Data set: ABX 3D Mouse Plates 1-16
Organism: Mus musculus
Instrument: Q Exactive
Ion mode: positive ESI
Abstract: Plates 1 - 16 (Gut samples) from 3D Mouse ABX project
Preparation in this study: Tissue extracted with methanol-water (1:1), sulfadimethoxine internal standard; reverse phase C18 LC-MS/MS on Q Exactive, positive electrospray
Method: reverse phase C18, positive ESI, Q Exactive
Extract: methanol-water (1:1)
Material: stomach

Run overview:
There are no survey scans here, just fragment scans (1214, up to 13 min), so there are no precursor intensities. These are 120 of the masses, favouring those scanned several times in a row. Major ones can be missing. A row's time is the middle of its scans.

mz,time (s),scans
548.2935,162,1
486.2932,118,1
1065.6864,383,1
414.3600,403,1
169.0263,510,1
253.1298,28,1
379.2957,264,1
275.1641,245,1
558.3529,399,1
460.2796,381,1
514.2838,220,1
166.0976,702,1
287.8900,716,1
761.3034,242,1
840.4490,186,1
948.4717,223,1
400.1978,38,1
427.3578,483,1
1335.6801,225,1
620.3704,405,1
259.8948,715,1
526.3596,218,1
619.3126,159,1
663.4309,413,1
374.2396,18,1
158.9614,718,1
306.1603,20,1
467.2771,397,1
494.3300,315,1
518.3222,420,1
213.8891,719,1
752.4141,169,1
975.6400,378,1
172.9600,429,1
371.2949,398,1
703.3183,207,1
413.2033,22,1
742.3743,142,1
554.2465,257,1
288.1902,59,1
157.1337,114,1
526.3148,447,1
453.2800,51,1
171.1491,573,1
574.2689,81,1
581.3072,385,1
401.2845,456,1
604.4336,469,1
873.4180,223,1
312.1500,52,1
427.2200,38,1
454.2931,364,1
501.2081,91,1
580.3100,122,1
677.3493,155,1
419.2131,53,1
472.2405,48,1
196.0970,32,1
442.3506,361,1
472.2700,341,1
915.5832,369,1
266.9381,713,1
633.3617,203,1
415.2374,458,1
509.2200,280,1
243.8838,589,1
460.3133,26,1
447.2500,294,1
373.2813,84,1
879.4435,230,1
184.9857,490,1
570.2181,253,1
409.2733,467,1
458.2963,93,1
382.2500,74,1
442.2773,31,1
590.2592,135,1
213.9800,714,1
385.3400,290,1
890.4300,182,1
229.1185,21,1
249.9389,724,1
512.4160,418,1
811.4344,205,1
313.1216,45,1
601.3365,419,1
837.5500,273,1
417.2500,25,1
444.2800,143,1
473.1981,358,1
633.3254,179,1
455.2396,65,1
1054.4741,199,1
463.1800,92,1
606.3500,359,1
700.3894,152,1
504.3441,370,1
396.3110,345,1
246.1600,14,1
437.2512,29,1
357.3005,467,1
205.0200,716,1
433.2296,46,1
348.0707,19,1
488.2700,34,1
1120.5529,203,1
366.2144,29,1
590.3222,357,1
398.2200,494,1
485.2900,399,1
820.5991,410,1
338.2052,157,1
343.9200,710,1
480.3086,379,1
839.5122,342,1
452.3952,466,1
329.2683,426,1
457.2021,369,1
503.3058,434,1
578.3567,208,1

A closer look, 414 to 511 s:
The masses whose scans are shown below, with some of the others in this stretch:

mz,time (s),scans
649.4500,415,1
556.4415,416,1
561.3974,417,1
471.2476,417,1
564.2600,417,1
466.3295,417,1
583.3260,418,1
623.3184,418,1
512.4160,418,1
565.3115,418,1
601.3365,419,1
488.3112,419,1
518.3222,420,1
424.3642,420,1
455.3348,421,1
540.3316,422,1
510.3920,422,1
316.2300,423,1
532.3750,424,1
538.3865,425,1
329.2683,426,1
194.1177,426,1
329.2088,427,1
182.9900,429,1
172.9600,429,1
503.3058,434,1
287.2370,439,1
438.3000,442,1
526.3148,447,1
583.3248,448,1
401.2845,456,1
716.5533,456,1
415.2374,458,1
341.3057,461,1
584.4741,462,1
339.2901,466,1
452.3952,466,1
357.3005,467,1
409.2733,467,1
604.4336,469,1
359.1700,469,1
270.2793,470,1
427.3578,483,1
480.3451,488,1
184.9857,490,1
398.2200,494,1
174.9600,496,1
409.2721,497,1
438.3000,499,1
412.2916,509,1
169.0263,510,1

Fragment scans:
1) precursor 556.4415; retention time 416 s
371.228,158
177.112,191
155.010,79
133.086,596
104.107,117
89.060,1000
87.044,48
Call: [M+NH4]+ of C28H58O9; probably Octaethylene glycol monododecyl ether, CCCCCCCCCCCCOCCOCCOCCOCCOCCOCCOCCOCCO or a near isomer. Confidence 0.73.
Peak formulas, by exact mass: 371.228: C16H35O9+; 177.112: C8H17O4+; 133.086: C6H13O3+; 89.060: C4H9O2+; 87.044: C4H7O2+

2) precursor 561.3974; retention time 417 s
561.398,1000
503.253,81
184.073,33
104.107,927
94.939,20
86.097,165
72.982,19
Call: Comes out with scan 1, and together they fit one molecule, C28H58O9, as [M+NH4]+ there and [M+Na]+ here. Going by this scan only: Fragments with one fitting formula: 104.107 C5H14NO+, 86.097 C5H12N+.

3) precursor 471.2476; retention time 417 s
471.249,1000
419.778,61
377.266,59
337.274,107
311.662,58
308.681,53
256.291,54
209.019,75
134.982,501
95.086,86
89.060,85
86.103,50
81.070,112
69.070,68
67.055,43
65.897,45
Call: [M+Na]+ of C22H41O7P; a weak lead is CCCCCC=CCC=CCCCCCCCC(=O)OCC(O)COP(=O)(O)OC or something close to it. Confidence 0.53.
Peak formulas, by exact mass: 471.249: C22H41NaO7P+ (precursor); 377.266: C21H38NaO4+ loss of CH3O3P; 337.274: C21H37O3+; 209.019: C4H11NaO6P+; 134.982: CH5NaO4P+; 95.086: C7H11+; 89.060: C4H9O2+; 81.070: C6H9+; 69.070: C5H9+; 67.055: C5H7+

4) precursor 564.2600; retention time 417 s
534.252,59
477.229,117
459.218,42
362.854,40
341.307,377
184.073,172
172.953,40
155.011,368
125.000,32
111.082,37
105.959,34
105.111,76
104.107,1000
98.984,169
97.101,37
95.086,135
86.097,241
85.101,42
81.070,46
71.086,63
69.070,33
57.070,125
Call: Fragments with one fitting formula: 104.107 C5H14NO+, 95.086 C7H11+, 86.097 C5H12N+, 71.086 C5H11+, 57.070 C4H9+. Tentative formulas, best first: C27H43NNaO8S+, score 0.20.

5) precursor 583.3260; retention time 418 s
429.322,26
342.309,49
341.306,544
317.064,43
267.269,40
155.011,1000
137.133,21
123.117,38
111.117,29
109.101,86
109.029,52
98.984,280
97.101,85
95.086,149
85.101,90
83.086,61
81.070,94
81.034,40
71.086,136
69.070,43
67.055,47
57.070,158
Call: Probably LPI 18:0, C27H53O12P, as [M+H-H2O]+. Confidence 0.81.
Peak formulas, by exact mass: 341.306: C21H41O3+; 317.064: C9H18O10P+; 155.011: C3H8O5P+; 109.101: C8H13+; 109.029: C6H5O2+; 98.984: H4O4P+; 97.101: C7H13+; 95.086: C7H11+; 85.101: C6H13+; 83.086: C6H11+; 81.070: C6H9+; 81.034: C5H5O+; 71.086: C5H11+; 69.070: C5H9+; 67.055: C5H7+; 57.070: C4H9+

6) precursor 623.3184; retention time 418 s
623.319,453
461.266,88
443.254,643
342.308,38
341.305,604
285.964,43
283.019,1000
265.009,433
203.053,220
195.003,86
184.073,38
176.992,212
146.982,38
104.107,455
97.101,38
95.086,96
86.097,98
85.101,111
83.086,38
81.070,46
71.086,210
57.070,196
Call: Probably LPI 18:0, C27H53O12P, as [M+Na]+. Confidence 0.75.
Peak formulas, by exact mass: 623.319: C27H53NaO12P+ (precursor); 461.266: C23H42O7P+; 443.254: C21H41NaO6P+; 341.305: C21H41O3+; 283.019: C6H13NaO9P+; 265.009: C6H11NaO8P+; 203.053: C6H12NaO6+; 195.003: C3H9NaO6P+; 176.992: C3H7NaO5P+; 95.086: C7H11+; 85.101: C6H13+; 81.070: C6H9+; 71.086: C5H11+; 57.070: C4H9+

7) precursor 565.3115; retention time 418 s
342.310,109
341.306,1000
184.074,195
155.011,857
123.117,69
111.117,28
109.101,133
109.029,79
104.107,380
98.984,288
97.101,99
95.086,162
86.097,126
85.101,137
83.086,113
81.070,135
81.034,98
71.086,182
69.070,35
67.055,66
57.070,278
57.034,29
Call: Fragments with one fitting formula: 123.117 C9H15+, 109.101 C8H13+, 109.029 C6H5O2+, 104.107 C5H14NO+, 97.101 C7H13+, 95.086 C7H11+, 86.097 C5H12N+, 85.101 C6H13+, 83.086 C6H11+, 81.070 C6H9+, 81.034 C5H5O+, 71.086 C5H11+, 67.055 C5H7+, 57.070 C4H9+.

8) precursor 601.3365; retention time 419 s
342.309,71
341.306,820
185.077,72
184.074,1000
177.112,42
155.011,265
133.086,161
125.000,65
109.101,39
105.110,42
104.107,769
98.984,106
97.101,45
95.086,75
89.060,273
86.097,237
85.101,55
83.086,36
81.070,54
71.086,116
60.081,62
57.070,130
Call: Comes out with scan 5, and the two masses fit one molecule, C27H53O12P, as [M+H-H2O]+ there and [M+H]+ here. From this scan alone: Fragments with one fitting formula: 133.086 C6H13O3+, 104.107 C5H14NO+, 95.086 C7H11+, 89.060 C4H9O2+, 86.097 C5H12N+, 85.101 C6H13+, 81.070 C6H9+, 71.086 C5H11+, 60.081 C3H10N+, 57.070 C4H9+.

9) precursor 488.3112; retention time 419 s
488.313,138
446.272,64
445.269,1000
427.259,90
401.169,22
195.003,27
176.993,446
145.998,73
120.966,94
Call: Probably LPE O-18:1, C23H48NO6P, as [M+Na]+. Confidence 0.72.
Peak formulas, by exact mass: 488.313: C23H48NNaO6P+ (precursor); 445.269: C21H43NaO6P+ loss of C2H5N; 427.259: C21H41NaO5P+ loss of C2H7NO; 176.993: C3H7NaO5P+; 145.998: C2H6NNaO3P+

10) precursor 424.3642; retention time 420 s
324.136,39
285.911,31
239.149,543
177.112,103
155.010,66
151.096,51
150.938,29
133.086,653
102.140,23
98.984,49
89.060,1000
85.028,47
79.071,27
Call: [M+NH4]+ of C22H46O6; probably Laureth-5, CCCCCCCCCCCCOCCOCCOCCOCCOCCO or a near isomer. Confidence 0.76.
Peak formulas, by exact mass: 239.149: C10H23O6+; 151.096: C6H15O4+; 85.028: C4H5O2+
Structure candidates for C22H46O6 [M+NH4]+, most likely first: Laureth-5, CCCCCCCCCCCCOCCOCCOCCOCCOCCO 0.48; CCCCCCCCCCC(C)OCCOCCOCCOCCOCCO 0.17; CCCCCCCCCC(CC)OCCOCCOCCOCCOCCO 0.09; CCCCCCCC(CCCC)OCCOCCOCCOCCOCCO 0.04; not listed 0.22

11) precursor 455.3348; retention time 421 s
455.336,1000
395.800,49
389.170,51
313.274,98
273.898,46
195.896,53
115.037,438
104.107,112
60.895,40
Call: Tentative composition C24H48NaO6+. Confidence 0.72.
Peak formulas, by exact mass: 455.336: C24H48NaO6+ (precursor); 313.274: C19H37O3+; 115.037: C3H8NaO3+
Structure candidates for C24H48O6 [M+Na]+, most likely first: 3-(2,3-Dihydroxypropoxy)-2-hydroxypropyl stearate, CCCCCCCCCCCCCCCCCC(=O)OCC(O)COCC(O)CO 0.10; not listed 0.90

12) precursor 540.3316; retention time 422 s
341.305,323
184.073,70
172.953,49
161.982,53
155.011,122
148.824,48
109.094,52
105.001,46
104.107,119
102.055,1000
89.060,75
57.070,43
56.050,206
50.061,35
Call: Likely formula C25H50NO9P ([M+H]+, ion C25H51NO9P+). Confidence 0.97.
Peak formulas, by exact mass: 341.305: C21H41O3+; 184.073: C5H15NO4P+; 155.011: C3H8O5P+; 104.107: C5H14NO+; 102.055: C4H8NO2+; 89.060: C4H9O2+; 57.070: C4H9+; 56.050: C3H6N+
Structure candidates for C25H50NO9P [M+H]+, most likely first: CCCCCCCCCCCCCCCCCC(=O)OCC(O)COP(=O)(O)OC(C)C(N)C(=O)O 0.28; CCCCCCCCCCCCCCCCCC(=O)OCC(O)COP(=O)(O)OCC(NC)C(=O)O 0.09; CCCCCCCCCCCCCCCCCC(=O)OCC(O)COP(=O)(O)OCC(N)C(=O)OC 0.03; not listed 0.60

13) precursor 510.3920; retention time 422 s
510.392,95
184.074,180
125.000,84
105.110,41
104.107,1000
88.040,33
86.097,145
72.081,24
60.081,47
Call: Lipid LPC O-18:0 (C26H56NO6P, [M+H]+), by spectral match. The spectrum gives chain length, not branching or attachment site.
Peak formulas, by exact mass: 510.392: C26H57NO6P+ (precursor); 184.074: C5H15NO4P+; 125.000: C2H6O4P+; 104.107: C5H14NO+; 86.097: C5H12N+; 60.081: C3H10N+

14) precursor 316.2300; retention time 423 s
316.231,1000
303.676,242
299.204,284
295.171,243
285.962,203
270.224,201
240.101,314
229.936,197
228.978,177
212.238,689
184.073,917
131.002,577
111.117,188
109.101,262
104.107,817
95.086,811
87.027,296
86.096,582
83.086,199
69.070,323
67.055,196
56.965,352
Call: Neutral losses: NH3 to 299.204, CH2O2 to 270.224. Fragments with one fitting formula: 111.117 C8H15+, 109.101 C8H13+, 104.107 C5H14NO+, 95.086 C7H11+, 86.096 C5H12N+, 83.086 C6H11+, 69.070 C5H9+, 67.055 C5H7+.

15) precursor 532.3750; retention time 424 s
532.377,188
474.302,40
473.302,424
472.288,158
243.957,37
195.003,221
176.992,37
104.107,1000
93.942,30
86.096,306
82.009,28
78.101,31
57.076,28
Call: Appears at about the same time as scan 13, and the two masses fit one molecule, C26H56NO6P, as [M+H]+ there and [M+Na]+ here. Probably LPC O-18:0, C26H56NO6P, as [M+Na]+. Confidence 0.81.
Peak formulas, by exact mass: 532.377: C26H56NNaO6P+ (precursor); 473.302: C23H47NaO6P+ loss of C3H9N; 195.003: C3H9NaO6P+; 104.107: C5H14NO+; 86.096: C5H12N+

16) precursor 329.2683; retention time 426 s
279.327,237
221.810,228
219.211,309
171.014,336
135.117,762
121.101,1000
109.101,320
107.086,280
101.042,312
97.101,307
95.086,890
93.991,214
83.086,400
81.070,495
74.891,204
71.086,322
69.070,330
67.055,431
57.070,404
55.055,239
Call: Likely formula C19H36O4 ([M+H]+, ion C19H37O4+). Confidence 0.90.
Peak formulas, by exact mass: 219.211: C16H27+; 135.117: C10H15+; 121.101: C9H13+; 109.101: C8H13+; 107.086: C8H11+; 97.101: C7H13+; 95.086: C7H11+; 83.086: C6H11+; 81.070: C6H9+; 71.086: C5H11+; 69.070: C5H9+; 67.055: C5H7+; 57.070: C4H9+; 55.055: C4H7+

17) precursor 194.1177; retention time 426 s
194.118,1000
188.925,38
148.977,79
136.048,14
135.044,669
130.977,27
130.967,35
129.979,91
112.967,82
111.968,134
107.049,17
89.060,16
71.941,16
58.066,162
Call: Likely formula C11H16NO2 ([M]+, ion C11H16NO2+). Confidence 0.74.
Peak formulas, by exact mass: 194.118: C11H16NO2+ (precursor); 135.044: C8H7O2+ loss of C3H9N; 58.066: C3H8N+
Structure candidates for C11H16NO2 [M]+, most likely first: (4-carboxyphenyl)methyl-trimethylazanium, C[N+](C)(C)Cc1ccc(C(=O)O)cc1 0.51; not listed 0.49

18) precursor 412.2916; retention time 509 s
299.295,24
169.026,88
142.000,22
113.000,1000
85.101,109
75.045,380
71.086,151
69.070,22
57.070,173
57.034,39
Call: Fragments with one fitting formula: 85.101 C6H13+, 75.045 C3H7O2+, 71.086 C5H11+, 57.070 C4H9+.

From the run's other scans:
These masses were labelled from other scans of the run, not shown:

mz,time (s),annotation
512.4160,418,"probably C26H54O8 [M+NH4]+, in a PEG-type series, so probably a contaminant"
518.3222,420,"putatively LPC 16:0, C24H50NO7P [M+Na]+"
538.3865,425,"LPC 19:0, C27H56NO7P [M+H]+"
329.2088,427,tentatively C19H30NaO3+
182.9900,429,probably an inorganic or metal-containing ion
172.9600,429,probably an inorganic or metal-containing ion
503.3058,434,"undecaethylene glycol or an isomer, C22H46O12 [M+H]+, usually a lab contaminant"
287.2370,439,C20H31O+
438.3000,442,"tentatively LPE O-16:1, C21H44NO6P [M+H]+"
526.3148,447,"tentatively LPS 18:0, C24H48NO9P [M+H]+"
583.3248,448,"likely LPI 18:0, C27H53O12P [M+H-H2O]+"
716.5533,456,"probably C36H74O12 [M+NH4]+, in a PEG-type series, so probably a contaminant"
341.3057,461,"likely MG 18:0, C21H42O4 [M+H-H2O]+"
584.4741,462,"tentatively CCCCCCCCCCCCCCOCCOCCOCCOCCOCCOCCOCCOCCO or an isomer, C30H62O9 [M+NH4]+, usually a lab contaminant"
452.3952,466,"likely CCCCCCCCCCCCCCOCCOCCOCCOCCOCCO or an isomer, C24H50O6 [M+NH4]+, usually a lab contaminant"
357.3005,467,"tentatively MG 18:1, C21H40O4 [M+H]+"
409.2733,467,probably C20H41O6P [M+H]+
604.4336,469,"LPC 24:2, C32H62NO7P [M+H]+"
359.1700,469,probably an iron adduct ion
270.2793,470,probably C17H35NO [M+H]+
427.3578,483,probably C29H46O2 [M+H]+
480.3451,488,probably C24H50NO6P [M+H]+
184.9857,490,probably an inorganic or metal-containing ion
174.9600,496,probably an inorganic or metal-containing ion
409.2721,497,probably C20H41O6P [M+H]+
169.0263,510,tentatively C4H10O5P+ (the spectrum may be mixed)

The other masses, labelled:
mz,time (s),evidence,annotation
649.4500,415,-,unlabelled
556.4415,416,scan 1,"likely Octaethylene glycol monododecyl ether or an isomer, C28H58O9 [M+NH4]+, usually a lab contaminant"
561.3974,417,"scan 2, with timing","probably [M+Na]+ of the molecule that gives 556.4415 (likely Octaethylene glycol monododecyl ether or an isomer), usually a lab contaminant"
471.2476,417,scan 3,"tentatively CCCCCC=CCC=CCCCCCCCC(=O)OCC(O)COP(=O)(O)OC or an isomer, C22H41O7P [M+Na]+"
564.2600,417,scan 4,unlabelled
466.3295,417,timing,probably [M+H]+ of the molecule that gives 488.3112 (likely LPE O-18:1)
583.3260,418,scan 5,"likely LPI 18:0, C27H53O12P [M+H-H2O]+"
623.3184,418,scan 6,"likely LPI 18:0, C27H53O12P [M+Na]+"
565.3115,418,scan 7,unlabelled
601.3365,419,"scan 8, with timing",probably [M+H]+ of the molecule that gives 623.3184 (likely LPI 18:0)
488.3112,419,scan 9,"likely LPE O-18:1, C23H48NO6P [M+Na]+"
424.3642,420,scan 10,"likely Laureth-5 or an isomer, C22H46O6 [M+NH4]+, usually a lab contaminant"
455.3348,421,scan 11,tentatively C24H48NaO6+
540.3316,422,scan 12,probably C25H50NO9P [M+H]+
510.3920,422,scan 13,"putatively LPC O-18:0, C26H56NO6P [M+H]+"
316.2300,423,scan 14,unlabelled
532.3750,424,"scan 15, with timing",probably [M+Na]+ of the molecule that gives 510.3920 (putatively LPC O-18:0)
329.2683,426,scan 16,probably C19H36O4 [M+H]+
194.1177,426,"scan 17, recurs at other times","probably C11H16NO2 [M]+ (perhaps background, or a peak's tail)"
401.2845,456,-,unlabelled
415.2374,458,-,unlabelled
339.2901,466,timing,probably [M+H-H2O]+ of the molecule that gives 357.3005 (tentatively MG 18:1)
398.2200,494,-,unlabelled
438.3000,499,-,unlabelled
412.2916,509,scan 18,unlabelled

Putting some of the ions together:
- At 416 s, 2 masses probably come from one molecule, likely Octaethylene glycol monododecyl ether or an isomer (C28H58O9), usually a lab contaminant: 556.4415 [M+NH4]+ and 561.3974 [M+Na]+.
- At 418 s, 2 masses probably come from one molecule, likely LPI 18:0 (C27H53O12P): 623.3184 [M+Na]+ and 601.3365 [M+H]+.
- At 419 s, 2 masses probably come from one molecule, likely LPE O-18:1 (C23H48NO6P): 488.3112 [M+Na]+ and 466.3295 [M+H]+.
- At 422 s, 2 masses probably come from one molecule, putatively LPC O-18:0 (C26H56NO6P): 510.3920 [M+H]+ and 532.3750 [M+Na]+.
- At 467 s, 2 masses probably come from one molecule, tentatively MG 18:1 (C21H40O4): 357.3005 [M+H]+ and 339.2901 [M+H-H2O]+.